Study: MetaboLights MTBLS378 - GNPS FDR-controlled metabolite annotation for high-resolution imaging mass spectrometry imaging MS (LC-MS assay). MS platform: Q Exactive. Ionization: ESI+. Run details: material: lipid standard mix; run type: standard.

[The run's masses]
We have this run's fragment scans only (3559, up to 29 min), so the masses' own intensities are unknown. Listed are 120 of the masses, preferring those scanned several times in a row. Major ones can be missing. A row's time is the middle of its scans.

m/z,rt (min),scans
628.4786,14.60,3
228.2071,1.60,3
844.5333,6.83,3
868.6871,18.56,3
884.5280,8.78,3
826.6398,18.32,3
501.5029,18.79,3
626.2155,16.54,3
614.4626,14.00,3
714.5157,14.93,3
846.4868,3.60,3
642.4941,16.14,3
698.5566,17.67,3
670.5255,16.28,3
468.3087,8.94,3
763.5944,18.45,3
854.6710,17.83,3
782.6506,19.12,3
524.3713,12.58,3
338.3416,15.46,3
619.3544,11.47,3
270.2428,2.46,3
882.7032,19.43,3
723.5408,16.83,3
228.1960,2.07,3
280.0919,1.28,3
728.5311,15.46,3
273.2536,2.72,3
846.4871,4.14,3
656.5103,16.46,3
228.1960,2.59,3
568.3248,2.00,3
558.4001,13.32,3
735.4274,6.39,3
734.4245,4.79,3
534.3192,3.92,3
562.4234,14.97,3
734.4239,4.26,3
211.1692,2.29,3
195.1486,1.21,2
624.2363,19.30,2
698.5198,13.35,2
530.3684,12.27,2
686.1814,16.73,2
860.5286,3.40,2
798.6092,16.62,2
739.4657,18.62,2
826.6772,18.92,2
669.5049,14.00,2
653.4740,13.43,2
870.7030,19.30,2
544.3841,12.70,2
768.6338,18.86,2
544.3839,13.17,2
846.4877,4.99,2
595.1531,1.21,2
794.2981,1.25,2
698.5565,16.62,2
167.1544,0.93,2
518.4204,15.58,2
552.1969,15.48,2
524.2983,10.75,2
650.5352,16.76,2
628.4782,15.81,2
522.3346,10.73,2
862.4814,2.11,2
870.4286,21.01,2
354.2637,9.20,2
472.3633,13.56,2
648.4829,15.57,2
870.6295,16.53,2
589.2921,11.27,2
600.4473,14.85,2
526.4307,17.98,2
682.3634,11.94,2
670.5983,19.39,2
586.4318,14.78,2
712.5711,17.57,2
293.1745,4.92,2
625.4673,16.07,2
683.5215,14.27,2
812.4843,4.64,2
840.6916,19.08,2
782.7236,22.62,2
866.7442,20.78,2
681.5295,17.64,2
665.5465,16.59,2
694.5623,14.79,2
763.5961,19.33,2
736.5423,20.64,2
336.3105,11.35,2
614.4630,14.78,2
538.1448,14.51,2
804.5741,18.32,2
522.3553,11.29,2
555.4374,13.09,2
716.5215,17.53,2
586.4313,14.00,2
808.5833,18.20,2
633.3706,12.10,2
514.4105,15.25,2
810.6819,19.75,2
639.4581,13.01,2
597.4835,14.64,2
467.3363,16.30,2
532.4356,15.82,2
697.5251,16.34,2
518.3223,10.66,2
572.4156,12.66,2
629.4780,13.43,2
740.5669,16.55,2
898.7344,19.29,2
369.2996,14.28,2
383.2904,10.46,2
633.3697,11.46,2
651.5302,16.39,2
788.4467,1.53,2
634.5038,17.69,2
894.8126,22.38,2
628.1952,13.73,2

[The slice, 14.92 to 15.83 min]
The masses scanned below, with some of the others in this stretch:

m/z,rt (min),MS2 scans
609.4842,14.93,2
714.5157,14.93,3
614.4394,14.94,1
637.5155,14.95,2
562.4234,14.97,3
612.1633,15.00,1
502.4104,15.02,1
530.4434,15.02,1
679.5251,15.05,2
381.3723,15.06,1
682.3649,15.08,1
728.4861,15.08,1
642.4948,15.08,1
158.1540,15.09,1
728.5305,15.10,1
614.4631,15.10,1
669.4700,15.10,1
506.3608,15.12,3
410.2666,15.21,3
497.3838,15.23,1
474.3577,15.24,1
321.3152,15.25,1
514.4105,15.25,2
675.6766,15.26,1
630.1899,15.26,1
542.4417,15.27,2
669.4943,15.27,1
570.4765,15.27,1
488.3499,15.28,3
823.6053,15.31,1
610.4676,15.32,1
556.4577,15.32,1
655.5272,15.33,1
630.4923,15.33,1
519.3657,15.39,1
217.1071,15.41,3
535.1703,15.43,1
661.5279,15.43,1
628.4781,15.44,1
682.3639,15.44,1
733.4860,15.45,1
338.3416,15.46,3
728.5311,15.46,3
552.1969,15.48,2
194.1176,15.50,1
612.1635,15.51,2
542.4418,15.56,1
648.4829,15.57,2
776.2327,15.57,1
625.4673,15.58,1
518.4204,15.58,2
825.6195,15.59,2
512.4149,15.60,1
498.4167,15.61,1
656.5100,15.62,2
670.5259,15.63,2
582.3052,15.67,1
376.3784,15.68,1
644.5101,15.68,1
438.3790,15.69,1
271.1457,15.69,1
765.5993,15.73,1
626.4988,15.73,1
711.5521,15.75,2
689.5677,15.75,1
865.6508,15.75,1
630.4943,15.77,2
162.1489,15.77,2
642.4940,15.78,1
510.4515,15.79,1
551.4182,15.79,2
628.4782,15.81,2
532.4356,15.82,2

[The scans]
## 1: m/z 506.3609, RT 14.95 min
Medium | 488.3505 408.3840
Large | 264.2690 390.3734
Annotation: Likely the lipid CerP 26:1;O2 (C26H52NO6P, [M+H]+). (p = 0.80).
Fragment ions: 488.3505 C26H51NO5P+; 408.3840 C26H50NO2+; 264.2690 C18H34N+

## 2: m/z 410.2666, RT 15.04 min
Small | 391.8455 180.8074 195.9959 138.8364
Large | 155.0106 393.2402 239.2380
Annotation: Mass differences fit NH3 to 393.2402. Tentative formulas, best first: C19H41NO6P+, score 0.82; C24H37NNaO3+, score 0.08. Assuming C19H41NO6P+: assigned ions: 393.2402 C19H38O6P+, 239.2380 C16H31O+, 155.0106 C3H8O5P+. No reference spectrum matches.

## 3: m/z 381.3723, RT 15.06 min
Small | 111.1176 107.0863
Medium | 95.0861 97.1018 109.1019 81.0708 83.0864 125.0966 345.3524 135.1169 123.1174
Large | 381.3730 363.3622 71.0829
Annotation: Ion formula C25H49O2+; adduct and structure open. (p = 0.96).
Fragment ions: 381.3730 C25H49O2+ (precursor); 363.3622 C25H47O+; 345.3524 C25H45+; 135.1169 C10H15+; 125.0966 C8H13O+; 123.1174 C9H15+; 111.1176 C8H15+; 109.1019 C8H13+; 107.0863 C8H11+; 97.1018 C7H13+; 95.0861 C7H11+; 83.0864 C6H11+; 81.0708 C6H9+

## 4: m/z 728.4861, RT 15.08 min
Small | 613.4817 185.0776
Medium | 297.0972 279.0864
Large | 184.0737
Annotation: Likely the lipid PS O-33:4 (C39H70NO9P, [M+H]+). (p = 0.80).
Fragment ions: 279.0864 C14H15O6+

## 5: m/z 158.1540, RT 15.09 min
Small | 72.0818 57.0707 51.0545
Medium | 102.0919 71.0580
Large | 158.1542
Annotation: Likely formula C9H19NO ([M+H]+, ion C9H20NO+). (p = 0.92).
Fragment ions: 158.1542 C9H20NO+ (precursor); 102.0919 C5H12NO+; 72.0818 C4H10N+; 57.0707 C4H9+

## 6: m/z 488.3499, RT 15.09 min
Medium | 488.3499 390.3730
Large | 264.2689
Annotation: Likely the lipid CerP 26:1;O2 (C26H52NO6P, [M+H-H2O]+). (p = 0.88).
Fragment ions: 488.3499 C26H51NO5P+ (precursor); 390.3730 C26H48NO+; 264.2689 C18H34N+

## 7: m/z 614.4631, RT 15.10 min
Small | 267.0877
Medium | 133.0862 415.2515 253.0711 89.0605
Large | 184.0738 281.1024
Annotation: By mass alone: 133.0862 C6H13O3+, 89.0605 C4H9O2+. No confident formula. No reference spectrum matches.

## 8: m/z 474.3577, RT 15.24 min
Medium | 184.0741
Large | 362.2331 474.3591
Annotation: Ion formula C29H48NO4+; adduct and structure open. (p = 0.91).
Fragment ions: 474.3591 C29H48NO4+ (precursor); 362.2331 C21H32NO4+

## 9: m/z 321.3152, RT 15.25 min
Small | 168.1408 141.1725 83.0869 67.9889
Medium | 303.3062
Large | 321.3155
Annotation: Tentative composition C22H41O+. (p = 0.81).
Fragment ions: 321.3155 C22H41O+ (precursor); 303.3062 C22H39+

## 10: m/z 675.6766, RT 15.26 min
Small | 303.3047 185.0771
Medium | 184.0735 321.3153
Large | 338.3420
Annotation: Tentatively the lipid FA 22:1 amide (C22H43NO, [2M+H]+). Another ion of the same compound would help confirm this. (p = 0.84).
Fragment ions: 338.3420 C22H44NO+; 321.3153 C22H41O+; 303.3047 C22H39+

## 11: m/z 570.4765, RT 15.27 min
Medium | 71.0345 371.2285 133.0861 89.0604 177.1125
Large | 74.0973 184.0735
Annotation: By mass alone: 133.0861 C6H13O3+, 89.0604 C4H9O2+. No confident formula. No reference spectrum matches.

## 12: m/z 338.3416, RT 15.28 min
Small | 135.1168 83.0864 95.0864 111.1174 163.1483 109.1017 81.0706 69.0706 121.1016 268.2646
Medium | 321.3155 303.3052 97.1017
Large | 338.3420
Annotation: Ion formula C22H44NO+; adduct and structure open. (p = 1.00). Class: Fatty Acyls.
Fragment ions: 338.3420 C22H44NO+ (precursor); 321.3155 C22H41O+; 303.3052 C22H39+; 268.2646 C17H34NO+; 163.1483 C12H19+; 135.1168 C10H15+; 121.1016 C9H13+; 111.1174 C8H15+; 109.1017 C8H13+; 97.1017 C7H13+; 95.0864 C7H11+; 83.0864 C6H11+; 81.0706 C6H9+; 69.0706 C5H9+

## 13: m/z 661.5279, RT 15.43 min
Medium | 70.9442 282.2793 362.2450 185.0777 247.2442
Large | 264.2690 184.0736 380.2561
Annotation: Lipid: SM 31:1;O2 (C36H73N2O6P, [M+H]+).
Fragment ions: 380.2561 C18H39NO5P+; 362.2450 C18H37NO4P+; 282.2793 C18H36NO+; 264.2690 C18H34N+

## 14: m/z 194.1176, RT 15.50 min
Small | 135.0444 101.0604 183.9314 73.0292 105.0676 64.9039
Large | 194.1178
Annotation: Ion formula C11H16NO2+; adduct and structure open. (p = 1.00).
Fragment ions: 194.1178 C11H16NO2+ (precursor); 135.0444 C8H7O2+; 101.0604 C5H9O2+; 73.0292 C3H5O2+

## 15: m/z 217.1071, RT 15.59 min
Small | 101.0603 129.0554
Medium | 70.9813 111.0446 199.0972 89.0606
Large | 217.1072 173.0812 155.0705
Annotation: [M+H]+ of C10H16O5; best candidate, uncertain: Lactone G (AA-DEG), O=C1CCCCC(=O)OCCOCCO1. A better scan would help confirm this. (p = 0.58).
Possible structures for C10H16O5 [M+H]+ (probability): Lactone G (AA-DEG), O=C1CCCCC(=O)OCCOCCO1, p=58%; something else, p=42%
Fragment ions: 217.1072 C10H17O5+ (precursor); 199.0972 C10H15O4+; 173.0812 C8H13O4+; 155.0705 C8H11O3+; 129.0554 C6H9O3+; 111.0446 C6H7O2+; 101.0603 C5H9O2+; 89.0606 C4H9O2+

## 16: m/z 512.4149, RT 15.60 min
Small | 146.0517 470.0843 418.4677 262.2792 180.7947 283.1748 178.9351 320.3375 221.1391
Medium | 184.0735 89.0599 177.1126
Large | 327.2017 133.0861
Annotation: Likely formula C26H54O8 ([M+NH4]+, ion C26H58NO8+). (p = 0.93). Class: Organooxygen compounds.
Possible structures for C26H54O8 [M+NH4]+ (probability): Dodecylheptaglycol, CCCCCCCCCCCCOCCOCCOCCOCCOCCOCCOCCO, p=13%; CCCCCCCCCCC(C)OCCOCCOCCOCCOCCOCCOCCO (in silico), p=7%; CCCCCCCC(CCCC)OCCOCCOCCOCCOCCOCCOCCO, p=6%; something else, p=74%
Fragment ions: 327.2017 C14H31O8+; 283.1748 C12H27O7+; 221.1391 C10H21O5+; 177.1126 C8H17O4+; 133.0861 C6H13O3+; 89.0599 C4H9O2+

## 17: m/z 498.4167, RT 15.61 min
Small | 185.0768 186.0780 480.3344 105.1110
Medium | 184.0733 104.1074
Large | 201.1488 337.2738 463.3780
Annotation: Ion formula C29H56NO5+; adduct and structure open. (p = 1.00). Class: Glycerolipids.
Fragment ions: 463.3780 C29H51O4+; 337.2738 C21H37O3+; 201.1488 C11H21O3+

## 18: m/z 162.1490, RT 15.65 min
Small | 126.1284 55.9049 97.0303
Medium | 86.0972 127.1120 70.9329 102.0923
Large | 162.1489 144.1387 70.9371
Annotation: Likely formula C8H19NO2 ([M+H]+, ion C8H20NO2+). (p = 0.88).
Possible structures for C8H19NO2 [M+H]+ (probability): 1-[1-hydroxypropan-2-yl(methyl)amino]butan-2-ol, CCC(O)CN(C)C(C)CO, p=10%; 1-[(3-hydroxy-2-methylpropyl)amino]butan-2-ol, CCC(O)CNCC(C)CO, p=5%; 2-(dimethylamino)-3-methylpentane-1,3-diol, CCC(C)(O)C(CO)N(C)C, p=5%; something else, p=80%
Fragment ions: 162.1489 C8H20NO2+ (precursor); 144.1387 C8H18NO+; 127.1120 C8H15O+; 126.1284 C8H16N+; 102.0923 C5H12NO+; 86.0972 C5H12N+

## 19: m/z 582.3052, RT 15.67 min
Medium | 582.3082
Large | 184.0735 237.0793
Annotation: No confident formula. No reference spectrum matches.

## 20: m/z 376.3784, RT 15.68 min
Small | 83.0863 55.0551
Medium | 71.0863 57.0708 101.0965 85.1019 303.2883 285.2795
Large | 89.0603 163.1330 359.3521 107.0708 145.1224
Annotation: Likely formula C22H46O3 ([M+NH4]+, ion C22H50NO3+). (p = 0.98).
Possible structures for C22H46O3 [M+NH4]+ (probability): CCCCCCCCCCCCCCOCCOCCOCCCC (in silico), p=19%; 2-(2-octadecoxyethoxy)ethanol, CCCCCCCCCCCCCCCCCCOCCOCCO, p=11%; something else, p=70%
Fragment ions: 359.3521 C22H47O3+; 163.1330 C8H19O3+; 145.1224 C8H17O2+; 107.0708 C4H11O3+; 101.0965 C6H13O+; 85.1019 C6H13+; 83.0863 C6H11+; 71.0863 C5H11+; 57.0708 C4H9+; 55.0551 C4H7+

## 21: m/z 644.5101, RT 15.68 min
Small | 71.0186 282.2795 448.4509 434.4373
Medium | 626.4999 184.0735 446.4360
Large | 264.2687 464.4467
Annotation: The fragments point to hexosylceramide: HexCer 18:1;O2/12:0, C36H69NO8, [M+H]+.
Fragment ions: 626.4999 C36H68NO7+; 464.4467 C30H58NO2+; 448.4509 C30H58NO+; 446.4360 C30H56NO+; 434.4373 C29H56NO+; 282.2795 C18H36NO+; 264.2687 C18H34N+

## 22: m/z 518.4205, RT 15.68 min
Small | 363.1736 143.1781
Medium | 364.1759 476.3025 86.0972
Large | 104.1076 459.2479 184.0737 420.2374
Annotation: By mass alone: 104.1076 C5H14NO+, 86.0972 C5H12N+. No confident formula. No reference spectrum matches.

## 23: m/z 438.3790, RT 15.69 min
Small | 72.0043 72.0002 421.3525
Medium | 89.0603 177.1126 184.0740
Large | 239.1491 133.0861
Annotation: Likely formula C23H48O6 ([M+NH4]+, ion C23H52NO6+). (p = 0.89).
Possible structures for C23H48O6 [M+NH4]+ (probability): 2-[2-[2-[2-(2-tridecoxyethoxy)ethoxy]ethoxy]ethoxy]ethanol, CCCCCCCCCCCCCOCCOCCOCCOCCOCCO, p=15%; CCCCCCCCCCCC(C)OCCOCCOCCOCCOCCO (in silico), p=5%; something else, p=80%
Fragment ions: 421.3525 C23H49O6+; 239.1491 C10H23O6+

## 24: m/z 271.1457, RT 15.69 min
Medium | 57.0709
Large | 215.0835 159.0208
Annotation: Likely formula C14H23O3P ([M+H]+, ion C14H24O3P+). (p = 0.87).
Possible structures for C14H23O3P [M+H]+ (probability): (2,4-ditert-butylphenyl) dihydrogen phosphite, CC(C)(C)c1ccc(OP(O)O)c(C(C)(C)C)c1, p=20%; something else, p=80%
Fragment ions: 215.0835 C10H16O3P+; 159.0208 C6H8O3P+; 57.0709 C4H9+

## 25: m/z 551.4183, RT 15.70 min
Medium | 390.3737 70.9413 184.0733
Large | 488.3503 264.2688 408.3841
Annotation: Tentative composition C28H60N2O6P+. (p = 0.67).
Possible structures for C28H56NO6P [M+NH4]+ (probability): CCCCCCCCCCCCCC=CC(O)C(COP(=O)(O)OCC)NC(=O)CCCCCCC (in silico), p=9%; something else, p=91%
Fragment ions: 488.3503 C26H51NO5P+; 408.3841 C26H50NO2+; 390.3737 C26H48NO+; 264.2688 C18H34N+

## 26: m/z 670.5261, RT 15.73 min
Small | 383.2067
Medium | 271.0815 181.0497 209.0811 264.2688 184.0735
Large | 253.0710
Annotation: Tentative composition C38H72NO8+. (p = 0.66).
Fragment ions: 271.0815 C12H15O7+; 264.2688 C18H34N+; 253.0710 C12H13O6+; 209.0811 C11H13O4+; 181.0497 C9H9O4+

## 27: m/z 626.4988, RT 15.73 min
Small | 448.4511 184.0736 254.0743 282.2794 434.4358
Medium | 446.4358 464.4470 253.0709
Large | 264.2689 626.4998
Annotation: Comes out with scan 21, and together they fit one molecule, C36H69NO8, as [M+H]+ there and [M+H-H2O]+ here. Likely the lipid HexCer 30:1;O2 (C36H69NO8, [M+H-H2O]+). (p = 0.73).
Fragment ions: 626.4998 C36H68NO7+ (precursor); 464.4470 C30H58NO2+; 448.4511 C30H58NO+; 446.4358 C30H56NO+; 434.4358 C29H56NO+; 282.2794 C18H36NO+; 264.2689 C18H34N+; 253.0709 C12H13O6+

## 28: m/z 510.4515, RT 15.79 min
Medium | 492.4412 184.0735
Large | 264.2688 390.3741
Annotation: Ion formula C31H60NO4+; adduct and structure open. (p = 1.00).
Fragment ions: 492.4412 C31H58NO3+; 390.3741 C26H48NO+; 264.2688 C18H34N+

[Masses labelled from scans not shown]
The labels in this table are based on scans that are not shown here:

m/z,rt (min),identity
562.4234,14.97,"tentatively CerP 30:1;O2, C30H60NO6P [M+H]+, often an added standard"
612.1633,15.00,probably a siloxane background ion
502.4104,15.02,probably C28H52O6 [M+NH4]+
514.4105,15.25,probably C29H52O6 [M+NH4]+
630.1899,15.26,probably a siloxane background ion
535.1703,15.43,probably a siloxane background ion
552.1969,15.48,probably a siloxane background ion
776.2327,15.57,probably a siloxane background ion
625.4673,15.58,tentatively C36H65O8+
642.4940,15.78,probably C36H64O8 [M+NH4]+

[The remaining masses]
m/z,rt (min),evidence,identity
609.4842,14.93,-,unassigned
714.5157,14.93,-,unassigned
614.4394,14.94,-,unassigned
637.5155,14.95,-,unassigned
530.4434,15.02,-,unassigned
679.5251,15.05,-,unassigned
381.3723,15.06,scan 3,C25H49O2+
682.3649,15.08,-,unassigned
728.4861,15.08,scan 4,"likely PS O-33:4, C39H70NO9P [M+H]+"
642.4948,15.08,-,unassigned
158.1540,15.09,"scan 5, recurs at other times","probably C9H19NO [M+H]+ (perhaps background, or a peak's tail)"
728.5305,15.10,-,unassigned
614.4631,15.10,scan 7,unassigned
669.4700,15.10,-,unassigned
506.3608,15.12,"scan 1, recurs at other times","likely CerP 26:1;O2, C26H52NO6P [M+H]+, often an added standard (perhaps background, or a peak's tail)"
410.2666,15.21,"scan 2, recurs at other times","unassigned (perhaps background, or a peak's tail)"
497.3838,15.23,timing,probably [M+H]+ of the molecule that gives 514.4105 (C29H52O6)
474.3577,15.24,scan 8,C29H48NO4+
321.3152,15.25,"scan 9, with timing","probably [M+H-NH3]+ of the molecule that gives 675.6766 (tentatively FA 22:1 amide), usually a lab contaminant"
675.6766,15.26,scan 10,"tentatively FA 22:1 amide, C22H43NO [2M+H]+, usually a lab contaminant"
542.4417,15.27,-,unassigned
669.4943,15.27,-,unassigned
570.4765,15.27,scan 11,unassigned
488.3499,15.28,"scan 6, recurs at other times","likely CerP 26:1;O2, C26H52NO6P [M+H-H2O]+, often an added standard (perhaps background, or a peak's tail)"
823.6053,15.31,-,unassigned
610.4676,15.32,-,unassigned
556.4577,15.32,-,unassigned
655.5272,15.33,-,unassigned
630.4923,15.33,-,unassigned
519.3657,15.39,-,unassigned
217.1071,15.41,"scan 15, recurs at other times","tentatively Lactone G (AA-DEG), C10H16O5 [M+H]+, usually a lab contaminant (perhaps background, or a peak's tail)"
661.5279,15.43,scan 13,"SM 31:1;O2, C36H73N2O6P [M+H]+"
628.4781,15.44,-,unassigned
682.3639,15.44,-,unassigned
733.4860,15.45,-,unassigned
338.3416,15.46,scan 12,C22H44NO+
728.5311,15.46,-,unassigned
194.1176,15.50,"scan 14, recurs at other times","C11H16NO2+ (perhaps background, or a peak's tail)"
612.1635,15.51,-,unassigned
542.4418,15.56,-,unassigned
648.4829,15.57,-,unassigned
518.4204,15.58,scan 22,unassigned
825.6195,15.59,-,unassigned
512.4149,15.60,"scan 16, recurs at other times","probably C26H54O8 [M+NH4]+ (perhaps background, or a peak's tail)"
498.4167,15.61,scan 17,C29H56NO5+
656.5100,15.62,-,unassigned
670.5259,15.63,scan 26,tentatively C38H72NO8+
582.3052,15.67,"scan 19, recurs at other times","unassigned (perhaps background, or a peak's tail)"
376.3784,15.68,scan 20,probably C22H46O3 [M+NH4]+
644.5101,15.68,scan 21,"HexCer 18:1;O2/12:0, C36H69NO8 [M+H]+"
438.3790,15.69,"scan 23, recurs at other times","probably C23H48O6 [M+NH4]+ (perhaps background, or a peak's tail)"
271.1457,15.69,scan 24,probably C14H23O3P [M+H]+
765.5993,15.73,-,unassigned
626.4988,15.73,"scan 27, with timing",probably [M+H-H2O]+ of the molecule that gives 644.5101 (HexCer 18:1;O2/12:0)
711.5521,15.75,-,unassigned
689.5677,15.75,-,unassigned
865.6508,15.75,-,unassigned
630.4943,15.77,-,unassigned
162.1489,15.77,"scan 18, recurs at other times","probably C8H19NO2 [M+H]+ (perhaps background, or a peak's tail)"
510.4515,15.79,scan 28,C31H60NO4+
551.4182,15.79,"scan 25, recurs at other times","tentatively C28H60N2O6P+ (perhaps background, or a peak's tail)"
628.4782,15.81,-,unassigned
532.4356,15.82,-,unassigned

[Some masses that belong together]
- At 15.25 min, 2 masses probably come from one molecule, C29H52O6: 514.4105 [M+NH4]+ and 497.3838 [M+H]+.
- At 15.26 min, 2 masses probably come from one molecule, tentatively FA 22:1 amide (C22H43NO), usually a lab contaminant: 675.6766 [2M+H]+ and 321.3152 [M+H-NH3]+.
- At 15.68 min, 2 masses probably come from one molecule, HexCer 18:1;O2/12:0 (C36H69NO8): 644.5101 [M+H]+ and 626.4988 [M+H-H2O]+.